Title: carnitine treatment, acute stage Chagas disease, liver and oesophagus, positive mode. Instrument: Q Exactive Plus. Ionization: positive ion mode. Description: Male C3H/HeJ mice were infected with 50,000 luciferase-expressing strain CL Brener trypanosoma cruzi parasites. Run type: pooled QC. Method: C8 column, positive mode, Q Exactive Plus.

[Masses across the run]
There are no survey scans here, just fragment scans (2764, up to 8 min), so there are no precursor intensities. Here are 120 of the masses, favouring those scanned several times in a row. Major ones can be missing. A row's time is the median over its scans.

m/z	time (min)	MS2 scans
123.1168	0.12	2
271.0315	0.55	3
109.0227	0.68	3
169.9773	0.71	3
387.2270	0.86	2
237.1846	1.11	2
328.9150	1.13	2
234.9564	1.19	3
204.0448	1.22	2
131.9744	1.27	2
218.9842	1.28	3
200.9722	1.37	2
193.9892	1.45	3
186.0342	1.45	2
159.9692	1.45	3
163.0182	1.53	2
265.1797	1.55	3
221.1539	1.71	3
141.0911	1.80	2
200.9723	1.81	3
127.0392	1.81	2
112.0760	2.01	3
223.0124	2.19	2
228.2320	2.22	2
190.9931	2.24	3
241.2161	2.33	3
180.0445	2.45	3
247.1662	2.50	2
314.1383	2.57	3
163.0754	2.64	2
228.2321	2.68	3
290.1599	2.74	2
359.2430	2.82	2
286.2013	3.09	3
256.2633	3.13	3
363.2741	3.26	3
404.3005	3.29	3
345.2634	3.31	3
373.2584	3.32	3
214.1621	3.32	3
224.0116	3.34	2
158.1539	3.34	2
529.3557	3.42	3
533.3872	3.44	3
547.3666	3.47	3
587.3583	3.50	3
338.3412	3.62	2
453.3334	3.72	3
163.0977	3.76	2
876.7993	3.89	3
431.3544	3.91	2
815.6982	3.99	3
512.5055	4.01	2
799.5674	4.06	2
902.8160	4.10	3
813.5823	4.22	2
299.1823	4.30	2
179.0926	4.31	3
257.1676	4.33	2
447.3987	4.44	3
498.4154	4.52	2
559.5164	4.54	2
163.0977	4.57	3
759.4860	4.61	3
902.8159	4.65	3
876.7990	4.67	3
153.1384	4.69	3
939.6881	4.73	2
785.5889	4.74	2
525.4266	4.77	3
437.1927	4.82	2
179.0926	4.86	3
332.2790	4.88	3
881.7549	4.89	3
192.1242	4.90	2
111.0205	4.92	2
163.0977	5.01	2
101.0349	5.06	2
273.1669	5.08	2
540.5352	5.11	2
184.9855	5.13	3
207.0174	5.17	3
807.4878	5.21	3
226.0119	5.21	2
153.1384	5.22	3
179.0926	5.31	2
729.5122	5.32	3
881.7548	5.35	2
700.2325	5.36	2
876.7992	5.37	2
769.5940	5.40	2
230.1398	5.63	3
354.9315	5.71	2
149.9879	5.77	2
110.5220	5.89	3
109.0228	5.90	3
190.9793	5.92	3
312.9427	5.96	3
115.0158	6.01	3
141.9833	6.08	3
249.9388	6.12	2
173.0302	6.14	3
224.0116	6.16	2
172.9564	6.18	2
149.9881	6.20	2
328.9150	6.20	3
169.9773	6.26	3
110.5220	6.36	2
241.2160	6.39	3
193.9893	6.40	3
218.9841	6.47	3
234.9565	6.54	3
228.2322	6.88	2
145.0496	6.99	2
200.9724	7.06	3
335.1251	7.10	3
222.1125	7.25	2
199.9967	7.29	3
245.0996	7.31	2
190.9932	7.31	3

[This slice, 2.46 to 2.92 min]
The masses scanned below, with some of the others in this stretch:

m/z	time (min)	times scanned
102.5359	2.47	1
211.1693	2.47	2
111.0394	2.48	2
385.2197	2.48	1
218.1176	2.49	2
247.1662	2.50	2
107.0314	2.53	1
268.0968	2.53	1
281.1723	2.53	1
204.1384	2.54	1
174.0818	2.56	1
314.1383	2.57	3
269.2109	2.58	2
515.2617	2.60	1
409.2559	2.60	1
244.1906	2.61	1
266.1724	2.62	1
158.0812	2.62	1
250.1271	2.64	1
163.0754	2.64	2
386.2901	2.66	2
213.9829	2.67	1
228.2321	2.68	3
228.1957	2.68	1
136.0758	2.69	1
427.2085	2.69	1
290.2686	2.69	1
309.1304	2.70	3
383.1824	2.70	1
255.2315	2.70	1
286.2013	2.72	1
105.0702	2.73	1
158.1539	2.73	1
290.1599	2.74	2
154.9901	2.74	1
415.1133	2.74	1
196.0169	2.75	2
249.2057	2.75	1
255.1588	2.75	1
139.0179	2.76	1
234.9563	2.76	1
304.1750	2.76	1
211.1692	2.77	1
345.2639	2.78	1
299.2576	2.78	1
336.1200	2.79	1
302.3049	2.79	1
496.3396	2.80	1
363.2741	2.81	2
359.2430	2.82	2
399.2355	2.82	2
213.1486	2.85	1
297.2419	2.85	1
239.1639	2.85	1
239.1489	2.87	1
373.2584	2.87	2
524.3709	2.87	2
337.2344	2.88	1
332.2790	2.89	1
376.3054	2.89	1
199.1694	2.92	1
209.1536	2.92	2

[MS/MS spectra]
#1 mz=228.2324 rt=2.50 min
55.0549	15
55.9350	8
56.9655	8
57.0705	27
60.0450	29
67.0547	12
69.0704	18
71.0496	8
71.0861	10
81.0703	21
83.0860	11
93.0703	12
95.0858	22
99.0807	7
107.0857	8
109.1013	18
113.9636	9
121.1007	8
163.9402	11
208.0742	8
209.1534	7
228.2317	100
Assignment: Likely formula C14H29NO ([M+H]+, ion C14H30NO+).
Annotated peaks:
- 228.2317: precursor
- 121.1007: C9H13+
- 109.1013: C8H13+
- 107.0857: C8H11+
- 99.0807: C6H11O+ loss of C8H19N
- 95.0858: C7H11+
- 93.0703: C7H9+
- 83.0860: C6H11+ loss of C8H19NO
- 81.0703: C6H9+
- 71.0861: C5H11+ loss of C9H19NO
- 71.0496: C4H7O+ loss of C10H23N
- 69.0704: C5H9+ loss of C9H21NO
- 67.0547: C5H7+
- 60.0450: C2H6NO+ loss of C12H24
- 57.0705: C4H9+ loss of C10H21NO
- 55.0549: C4H7+ loss of C10H23NO

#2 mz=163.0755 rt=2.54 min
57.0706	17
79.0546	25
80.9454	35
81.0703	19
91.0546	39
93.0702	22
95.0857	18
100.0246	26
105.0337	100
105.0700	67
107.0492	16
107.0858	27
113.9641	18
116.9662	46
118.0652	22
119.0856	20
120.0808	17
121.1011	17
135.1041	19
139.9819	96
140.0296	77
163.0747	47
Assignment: Precursor loses CO2 to 119.0856. By mass alone: 119.0856 C9H11+, 118.0652 C8H8N+, 107.0858 C8H11+, 107.0492 C7H7O+, 105.0700 C8H9+, 93.0702 C7H9+, 91.0546 C7H7+, 81.0703 C6H9+, 79.0546 C6H7+, 57.0706 C4H9+. Commonly read as 91.0546 (benzyl or tropylium), though other structures fit. Formula: undetermined. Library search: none.

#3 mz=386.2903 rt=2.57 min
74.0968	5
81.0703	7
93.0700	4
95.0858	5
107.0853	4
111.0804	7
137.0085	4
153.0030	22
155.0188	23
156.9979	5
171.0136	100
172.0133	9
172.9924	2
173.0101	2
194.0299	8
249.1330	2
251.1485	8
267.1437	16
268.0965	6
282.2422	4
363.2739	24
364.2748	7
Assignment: Tentative composition C21H40NO5+. This scan alone may not settle the call. Some main peaks are unassigned, so the spectrum may be mixed.

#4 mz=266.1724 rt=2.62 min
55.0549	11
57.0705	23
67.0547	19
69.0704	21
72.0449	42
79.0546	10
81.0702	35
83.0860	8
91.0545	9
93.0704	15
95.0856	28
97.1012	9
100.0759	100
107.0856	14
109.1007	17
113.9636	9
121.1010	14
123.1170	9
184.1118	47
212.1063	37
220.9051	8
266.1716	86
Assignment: Ion formula C13H25NNaO3+; adduct and structure open. This ion alone may not settle the call.
Annotated peaks:
- 266.1716: precursor
- 123.1170: C9H15+ loss of C4H10NNaO3
- 121.1010: C9H13+
- 109.1007: C8H13+ loss of C5H12NNaO3
- 107.0856: C8H11+
- 100.0759: C5H10NO+ loss of C8H15NaO2
- 97.1012: C7H13+ loss of C6H12NNaO3
- 95.0856: C7H11+ loss of C6H14NNaO3
- 93.0704: C7H9+
- 91.0545: C7H7+
- 83.0860: C6H11+ loss of C7H14NNaO3
- 81.0702: C6H9+ loss of C7H16NNaO3
- 79.0546: C6H7+
- 72.0449: C3H6NO+ loss of C10H19NaO2
- 69.0704: C5H9+ loss of C8H16NNaO3
- 67.0547: C5H7+ loss of C8H18NNaO3
- 57.0705: C4H9+
- 55.0549: C4H7+

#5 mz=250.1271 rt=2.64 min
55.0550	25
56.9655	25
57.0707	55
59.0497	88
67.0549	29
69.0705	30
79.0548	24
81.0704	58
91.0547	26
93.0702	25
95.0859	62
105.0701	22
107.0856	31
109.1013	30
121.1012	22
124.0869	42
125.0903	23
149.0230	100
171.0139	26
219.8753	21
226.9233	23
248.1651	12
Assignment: By mass alone: 124.0869 C6H10N3+, 121.1012 C9H13+, 109.1013 C8H13+, 107.0856 C8H11+, 105.0701 C8H9+, 95.0859 C7H11+, 93.0702 C7H9+, 91.0547 C7H7+, 81.0704 C6H9+, 79.0548 C6H7+, 69.0705 C5H9+, 67.0549 C5H7+, 59.0497 C3H7O+, 57.0707 C4H9+, 55.0550 C4H7+. Commonly read as 91.0547 (benzyl or tropylium), though other structures fit. Formula: undetermined. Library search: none.

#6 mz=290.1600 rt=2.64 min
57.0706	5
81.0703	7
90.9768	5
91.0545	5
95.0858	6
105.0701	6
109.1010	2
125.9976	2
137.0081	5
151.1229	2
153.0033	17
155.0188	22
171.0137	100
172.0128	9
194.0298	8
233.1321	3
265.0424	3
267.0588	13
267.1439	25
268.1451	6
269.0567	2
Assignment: By mass alone: 95.0858 C7H11+, 81.0703 C6H9+. Formula: undetermined. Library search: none.

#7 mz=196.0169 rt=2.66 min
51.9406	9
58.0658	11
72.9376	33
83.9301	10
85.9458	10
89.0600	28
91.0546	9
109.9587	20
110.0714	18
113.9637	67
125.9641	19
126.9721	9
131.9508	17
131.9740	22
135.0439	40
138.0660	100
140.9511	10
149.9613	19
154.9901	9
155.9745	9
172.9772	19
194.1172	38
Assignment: Reads as inorganic or metal-containing ion. This scan alone may not settle the call.

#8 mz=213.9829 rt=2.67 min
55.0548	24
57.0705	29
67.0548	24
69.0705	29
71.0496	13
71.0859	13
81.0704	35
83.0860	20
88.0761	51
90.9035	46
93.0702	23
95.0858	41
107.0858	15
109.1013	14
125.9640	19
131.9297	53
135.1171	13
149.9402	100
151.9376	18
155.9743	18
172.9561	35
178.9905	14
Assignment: Formula: undetermined. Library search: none.

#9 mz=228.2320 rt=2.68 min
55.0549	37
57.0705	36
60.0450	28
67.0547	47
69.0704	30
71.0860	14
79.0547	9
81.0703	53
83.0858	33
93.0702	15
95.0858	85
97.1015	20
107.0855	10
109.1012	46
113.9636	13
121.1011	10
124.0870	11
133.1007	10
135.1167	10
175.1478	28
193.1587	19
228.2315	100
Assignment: Likely formula C14H29NO ([M+H]+, ion C14H30NO+).
Chance of each structure for C14H29NO [M+H]+:
- 2-aminotetradec-3-en-1-ol, CCCCCCCCCCC=CC(N)CO, p=0.27
- something else, p=0.73
Annotated peaks:
- 228.2315: precursor
- 121.1011: C9H13+
- 109.1012: C8H13+
- 107.0855: C8H11+
- 97.1015: C7H13+ loss of C7H17NO
- 95.0858: C7H11+
- 93.0702: C7H9+
- 83.0858: C6H11+ loss of C8H19NO
- 81.0703: C6H9+
- 79.0547: C6H7+
- 71.0860: C5H11+ loss of C9H19NO
- 69.0704: C5H9+ loss of C9H21NO
- 67.0547: C5H7+
- 60.0450: C2H6NO+ loss of C12H24
- 57.0705: C4H9+ loss of C10H21NO
- 55.0549: C4H7+ loss of C10H23NO

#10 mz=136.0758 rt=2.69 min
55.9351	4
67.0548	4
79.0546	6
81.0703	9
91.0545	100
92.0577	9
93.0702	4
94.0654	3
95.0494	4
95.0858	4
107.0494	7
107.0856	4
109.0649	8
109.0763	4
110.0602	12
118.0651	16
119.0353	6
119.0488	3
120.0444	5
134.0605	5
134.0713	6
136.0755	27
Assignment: Ion formula C8H10NO+; adduct and structure open.
Annotated peaks:
- 136.0755: precursor
- 120.0444: C7H6NO+ loss of CH4
- 118.0651: C8H8N+ loss of H2O
- 110.0602: C6H8NO+ loss of C2H2
- 109.0649: C7H9O+ loss of HCN
- 107.0494: C7H7O+ loss of CH3N
- 93.0702: C7H9+ loss of HNCO
- 91.0545: C7H7+ loss of CH3NO
- 81.0703: C6H9+ loss of C2HNO
- 79.0546: C6H7+ loss of C2H3NO

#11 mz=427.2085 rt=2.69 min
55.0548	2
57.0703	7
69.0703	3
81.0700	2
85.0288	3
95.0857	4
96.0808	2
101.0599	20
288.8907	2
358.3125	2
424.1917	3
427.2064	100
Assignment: By mass alone: 101.0599 C5H9O2+, 96.0808 C6H10N+, 95.0857 C7H11+, 85.0288 C4H5O2+, 81.0700 C6H9+, 69.0703 C5H9+, 57.0703 C4H9+, 55.0548 C4H7+. Formula: undetermined. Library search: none.

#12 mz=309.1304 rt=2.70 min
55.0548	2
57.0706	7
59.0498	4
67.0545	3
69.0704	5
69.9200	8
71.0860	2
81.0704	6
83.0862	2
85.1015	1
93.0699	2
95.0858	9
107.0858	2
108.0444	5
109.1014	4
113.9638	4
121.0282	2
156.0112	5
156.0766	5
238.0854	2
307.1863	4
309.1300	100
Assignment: Tentative composition C14H22NaO6+.
Annotated peaks:
- 309.1300: precursor
- 121.0282: C7H5O2+
- 109.1014: C8H13+
- 107.0858: C8H11+
- 95.0858: C7H11+
- 93.0699: C7H9+
- 85.1015: C6H13+
- 83.0862: C6H11+
- 81.0704: C6H9+
- 71.0860: C5H11+
- 69.0704: C5H9+
- 67.0545: C5H7+
- 59.0498: C3H7O+
- 57.0706: C4H9+
- 55.0548: C4H7+

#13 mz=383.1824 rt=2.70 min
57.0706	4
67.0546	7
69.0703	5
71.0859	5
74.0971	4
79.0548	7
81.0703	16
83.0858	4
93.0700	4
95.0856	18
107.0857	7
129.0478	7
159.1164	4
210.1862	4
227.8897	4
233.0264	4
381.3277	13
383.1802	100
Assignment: By mass alone: 159.1164 C12H15+, 107.0857 C8H11+, 95.0856 C7H11+, 93.0700 C7H9+, 83.0858 C6H11+, 81.0703 C6H9+, 79.0548 C6H7+, 74.0971 C4H12N+, 71.0859 C5H11+, 69.0703 C5H9+, 67.0546 C5H7+, 57.0706 C4H9+. Formula: undetermined. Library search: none.

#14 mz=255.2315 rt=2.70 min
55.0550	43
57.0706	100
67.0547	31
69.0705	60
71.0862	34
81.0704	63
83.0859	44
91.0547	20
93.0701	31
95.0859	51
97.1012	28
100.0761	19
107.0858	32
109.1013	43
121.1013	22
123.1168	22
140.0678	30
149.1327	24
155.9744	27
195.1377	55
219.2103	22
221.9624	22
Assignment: Ion formula C16H31O2+; adduct and structure open. Class: Fatty Acyls.
Annotated peaks:
- 219.2103: C16H27+ loss of 2 H2O
- 123.1168: C9H15+ loss of C7H16O2
- 121.1013: C9H13+
- 109.1013: C8H13+ loss of C8H18O2
- 107.0858: C8H11+
- 97.1012: C7H13+ loss of C9H18O2
- 95.0859: C7H11+ loss of C9H20O2
- 93.0701: C7H9+
- 91.0547: C7H7+
- 83.0859: C6H11+ loss of C10H20O2
- 81.0704: C6H9+ loss of C10H22O2
- 71.0862: C5H11+ loss of C11H20O2
- 69.0705: C5H9+ loss of C11H22O2
- 67.0547: C5H7+ loss of C11H24O2
- 57.0706: C4H9+ loss of C12H22O2
- 55.0550: C4H7+

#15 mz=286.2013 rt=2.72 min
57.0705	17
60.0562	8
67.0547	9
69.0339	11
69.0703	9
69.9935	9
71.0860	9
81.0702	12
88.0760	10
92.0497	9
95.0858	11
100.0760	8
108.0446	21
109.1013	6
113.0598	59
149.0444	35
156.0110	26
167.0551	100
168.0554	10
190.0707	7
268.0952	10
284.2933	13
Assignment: Ion formula C15H28NO4+; adduct and structure open. Some main peaks are unassigned, so the spectrum may be mixed.

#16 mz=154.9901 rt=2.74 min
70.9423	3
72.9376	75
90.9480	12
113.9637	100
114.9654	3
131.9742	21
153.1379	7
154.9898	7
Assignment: Reads as inorganic or metal-containing ion.

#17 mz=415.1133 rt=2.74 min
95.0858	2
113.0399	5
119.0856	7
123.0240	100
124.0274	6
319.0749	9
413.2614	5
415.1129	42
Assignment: Likely formula C26H16F2O3 ([M+H]+, ion C26H17F2O3+).
Chance of each structure for C26H16F2O3 [M+H]+:
- O=C(c1ccc(F)cc1)c1ccc(Oc2ccc(C(=O)c3ccc(F)cc3)cc2)cc1, p=0.46
- O=C(c1ccc(Oc2ccc(C(=O)c3ccccc3F)cc2)cc1)c1ccccc1F, p=0.07
- O=C(c1ccc(Oc2ccc(C(=O)c3cccc(F)c3)cc2)cc1)c1cccc(F)c1, p=0.06
- something else, p=0.41
Annotated peaks:
- 415.1129: precursor
- 123.0240: C7H4FO+

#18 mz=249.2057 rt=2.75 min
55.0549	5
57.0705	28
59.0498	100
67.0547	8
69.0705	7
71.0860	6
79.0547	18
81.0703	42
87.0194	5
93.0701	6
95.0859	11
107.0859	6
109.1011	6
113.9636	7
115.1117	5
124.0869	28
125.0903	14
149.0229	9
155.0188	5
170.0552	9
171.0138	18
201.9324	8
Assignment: Likely formula C13H28O4 ([M+H]+, ion C13H29O4+).
Annotated peaks:
- 115.1117: C7H15O+ loss of C6H14O3
- 109.1011: C8H13+
- 107.0859: C8H11+
- 95.0859: C7H11+
- 93.0701: C7H9+
- 81.0703: C6H9+
- 79.0547: C6H7+
- 71.0860: C5H11+ loss of C8H18O4
- 69.0705: C5H9+
- 67.0547: C5H7+
- 59.0498: C3H7O+ loss of C10H22O3
- 57.0705: C4H9+ loss of C9H20O4
- 55.0549: C4H7+

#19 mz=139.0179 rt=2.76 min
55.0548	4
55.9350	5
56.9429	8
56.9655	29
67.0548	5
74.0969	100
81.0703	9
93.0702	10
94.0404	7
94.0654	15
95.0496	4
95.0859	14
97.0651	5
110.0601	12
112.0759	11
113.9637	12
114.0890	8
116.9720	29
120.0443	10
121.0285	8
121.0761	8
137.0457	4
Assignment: Formula: undetermined. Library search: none.

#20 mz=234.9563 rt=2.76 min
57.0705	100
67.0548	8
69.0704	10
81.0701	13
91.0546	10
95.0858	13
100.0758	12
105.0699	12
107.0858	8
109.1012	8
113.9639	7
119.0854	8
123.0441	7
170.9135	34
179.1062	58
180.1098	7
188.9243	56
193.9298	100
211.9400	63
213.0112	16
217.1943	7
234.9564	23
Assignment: Likely iron adduct ion: FeC5H8N2O3Cl+.

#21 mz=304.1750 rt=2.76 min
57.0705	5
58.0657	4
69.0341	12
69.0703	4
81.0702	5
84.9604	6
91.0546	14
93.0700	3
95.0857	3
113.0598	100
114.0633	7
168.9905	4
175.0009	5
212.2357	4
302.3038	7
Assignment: Likely C=C(C)C(=O)OCCOCCOCCOC(=O)C(=C)C (C14H22O6, [M+NH4]+). Class: Carboxylic acids and derivatives.
Chance of each structure for C14H22O6 [M+NH4]+:
- C=C(C)C(=O)OCCOCCOCCOC(=O)C(=C)C, p=0.72
- something else, p=0.28
Annotated peaks:
- 113.0598: C6H9O2+ from *CCOC(=O)C(=C)C
- 91.0546: C7H7+
- 81.0702: C6H9+
- 69.0341: C4H5O+ from *C(=O)C(=C)C
- 57.0705: C4H9+

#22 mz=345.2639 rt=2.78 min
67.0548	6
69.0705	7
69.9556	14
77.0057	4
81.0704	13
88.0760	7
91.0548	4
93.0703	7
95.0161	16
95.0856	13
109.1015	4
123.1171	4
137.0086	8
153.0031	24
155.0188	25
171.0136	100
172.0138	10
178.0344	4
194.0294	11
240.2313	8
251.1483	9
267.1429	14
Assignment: Tentative composition C19H37O5+. This ion alone may not settle the call. Some main peaks are unassigned, so the spectrum may be mixed.

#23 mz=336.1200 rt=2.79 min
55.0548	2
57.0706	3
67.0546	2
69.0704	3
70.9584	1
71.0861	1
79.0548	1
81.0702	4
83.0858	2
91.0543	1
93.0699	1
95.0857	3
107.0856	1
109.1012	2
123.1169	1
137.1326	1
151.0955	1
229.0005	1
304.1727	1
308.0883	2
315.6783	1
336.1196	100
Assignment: Likely Coumarin 314, CCOC(=O)c1cc2cc3c4c(c2oc1=O)CCCN4CCC3 (C18H19NO4, [M+Na]+). Class: Coumarins and derivatives. This ion alone may not settle the call.
Annotated peaks:
- 336.1196: precursor
- 308.0883: C16H15NNaO4+ loss of C2H4
- 123.1169: C9H15+
- 109.1012: C8H13+
- 107.0856: C8H11+
- 95.0857: C7H11+
- 93.0699: C7H9+
- 91.0543: C7H7+ benzyl/tropylium
- 83.0858: C6H11+
- 81.0702: C6H9+
- 79.0548: C6H7+
- 71.0861: C5H11+
- 69.0704: C5H9+
- 67.0546: C5H7+
- 57.0706: C4H9+
- 55.0548: C4H7+

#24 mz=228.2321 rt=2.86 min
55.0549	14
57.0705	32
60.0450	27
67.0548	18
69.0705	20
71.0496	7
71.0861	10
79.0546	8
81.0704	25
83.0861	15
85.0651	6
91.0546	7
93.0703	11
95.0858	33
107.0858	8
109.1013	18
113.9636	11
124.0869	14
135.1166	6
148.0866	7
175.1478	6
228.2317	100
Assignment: Ion formula C14H30NO+; adduct and structure open.
Annotated peaks:
- 228.2317: precursor
- 109.1013: C8H13+
- 107.0858: C8H11+
- 95.0858: C7H11+
- 93.0703: C7H9+
- 85.0651: C5H9O+ loss of C9H21N
- 83.0861: C6H11+ loss of C8H19NO
- 81.0704: C6H9+
- 79.0546: C6H7+
- 71.0861: C5H11+ loss of C9H19NO
- 71.0496: C4H7O+ loss of C10H23N
- 69.0705: C5H9+ loss of C9H21NO
- 67.0548: C5H7+
- 60.0450: C2H6NO+ loss of C12H24
- 57.0705: C4H9+ loss of C10H21NO
- 55.0549: C4H7+ loss of C10H23NO

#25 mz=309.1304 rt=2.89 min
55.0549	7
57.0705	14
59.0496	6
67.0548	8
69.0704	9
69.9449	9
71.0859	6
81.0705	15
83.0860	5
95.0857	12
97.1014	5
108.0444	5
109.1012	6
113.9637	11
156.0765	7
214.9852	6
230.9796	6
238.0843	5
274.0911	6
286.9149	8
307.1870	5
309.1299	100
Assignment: Tentative composition C14H22NaO6+.
Annotated peaks:
- 309.1299: precursor
- 109.1012: C8H13+
- 97.1014: C7H13+
- 95.0857: C7H11+
- 83.0860: C6H11+
- 81.0705: C6H9+
- 71.0859: C5H11+
- 69.0704: C5H9+
- 67.0548: C5H7+
- 59.0496: C3H7O+
- 57.0705: C4H9+
- 55.0549: C4H7+

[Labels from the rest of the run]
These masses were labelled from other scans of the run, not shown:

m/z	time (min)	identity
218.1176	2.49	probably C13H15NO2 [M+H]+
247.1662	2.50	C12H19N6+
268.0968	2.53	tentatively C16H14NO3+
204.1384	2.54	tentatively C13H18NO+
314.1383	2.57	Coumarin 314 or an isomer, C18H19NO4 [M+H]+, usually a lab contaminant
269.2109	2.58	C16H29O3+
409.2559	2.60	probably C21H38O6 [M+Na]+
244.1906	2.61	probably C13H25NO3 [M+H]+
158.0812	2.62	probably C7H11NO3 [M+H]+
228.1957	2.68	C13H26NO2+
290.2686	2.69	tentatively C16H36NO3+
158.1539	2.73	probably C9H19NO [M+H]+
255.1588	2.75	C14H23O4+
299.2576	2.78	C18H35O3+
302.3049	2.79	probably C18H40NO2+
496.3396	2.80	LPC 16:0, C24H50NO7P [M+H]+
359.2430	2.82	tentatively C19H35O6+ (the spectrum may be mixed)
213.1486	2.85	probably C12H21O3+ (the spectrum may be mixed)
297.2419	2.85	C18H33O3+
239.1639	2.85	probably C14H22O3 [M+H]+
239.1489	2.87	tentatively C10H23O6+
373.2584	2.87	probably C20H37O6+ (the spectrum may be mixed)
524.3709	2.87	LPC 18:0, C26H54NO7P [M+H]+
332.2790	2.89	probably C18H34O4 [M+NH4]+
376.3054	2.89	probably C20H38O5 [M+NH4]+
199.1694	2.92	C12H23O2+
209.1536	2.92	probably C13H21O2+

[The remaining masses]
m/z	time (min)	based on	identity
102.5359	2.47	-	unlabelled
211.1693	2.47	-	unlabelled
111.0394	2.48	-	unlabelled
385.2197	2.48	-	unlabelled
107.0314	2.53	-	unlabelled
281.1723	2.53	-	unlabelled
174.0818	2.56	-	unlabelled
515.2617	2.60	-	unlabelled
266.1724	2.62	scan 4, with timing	probably [M+Na]+ of the molecule that gives 244.1906 (C13H25NO3)
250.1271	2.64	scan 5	unlabelled
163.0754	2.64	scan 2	unlabelled
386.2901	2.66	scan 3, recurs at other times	tentatively C21H40NO5+ (the spectrum may be mixed) (perhaps background, or a peak's tail)
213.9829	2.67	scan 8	unlabelled
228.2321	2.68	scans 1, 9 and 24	probably C14H29NO [M+H]+
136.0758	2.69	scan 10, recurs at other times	C8H10NO+ (perhaps background, or a peak's tail)
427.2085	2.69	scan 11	unlabelled
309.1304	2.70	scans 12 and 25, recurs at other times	tentatively C14H22NaO6+ (perhaps background, or a peak's tail)
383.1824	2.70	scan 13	unlabelled
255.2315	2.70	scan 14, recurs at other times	C16H31O2+ (perhaps background, or a peak's tail)
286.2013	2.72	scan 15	probably C15H28NO4+ (the spectrum may be mixed)
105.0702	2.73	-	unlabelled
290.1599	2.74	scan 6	unlabelled
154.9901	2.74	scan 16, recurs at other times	probably an inorganic or metal-containing ion (perhaps background, or a peak's tail)
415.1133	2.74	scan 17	probably C26H16F2O3 [M+H]+
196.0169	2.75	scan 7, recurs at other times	probably an inorganic or metal-containing ion (perhaps background, or a peak's tail)
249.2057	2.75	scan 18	probably C13H28O4 [M+H]+
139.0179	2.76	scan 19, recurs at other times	unlabelled (perhaps background, or a peak's tail)
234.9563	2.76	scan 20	probably an iron adduct ion
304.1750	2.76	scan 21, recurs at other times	likely C=C(C)C(=O)OCCOCCOCCOC(=O)C(=C)C, C14H22O6 [M+NH4]+, usually a lab contaminant (perhaps background, or a peak's tail)
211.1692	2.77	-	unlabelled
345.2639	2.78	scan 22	tentatively C19H37O5+ (the spectrum may be mixed)
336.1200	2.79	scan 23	likely Coumarin 314, C18H19NO4 [M+Na]+, usually a lab contaminant
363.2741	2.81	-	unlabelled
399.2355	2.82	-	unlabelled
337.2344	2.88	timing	probably [M+Na]+ of the molecule that gives 332.2790 (C18H34O4)

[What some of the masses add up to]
- At 2.61 min, 2 masses probably come from one molecule, C13H25NO3: 244.1906 [M+H]+ and 266.1724 [M+Na]+.
- At 2.89 min, 2 masses probably come from one molecule, C18H34O4: 332.2790 [M+NH4]+ and 337.2344 [M+Na]+.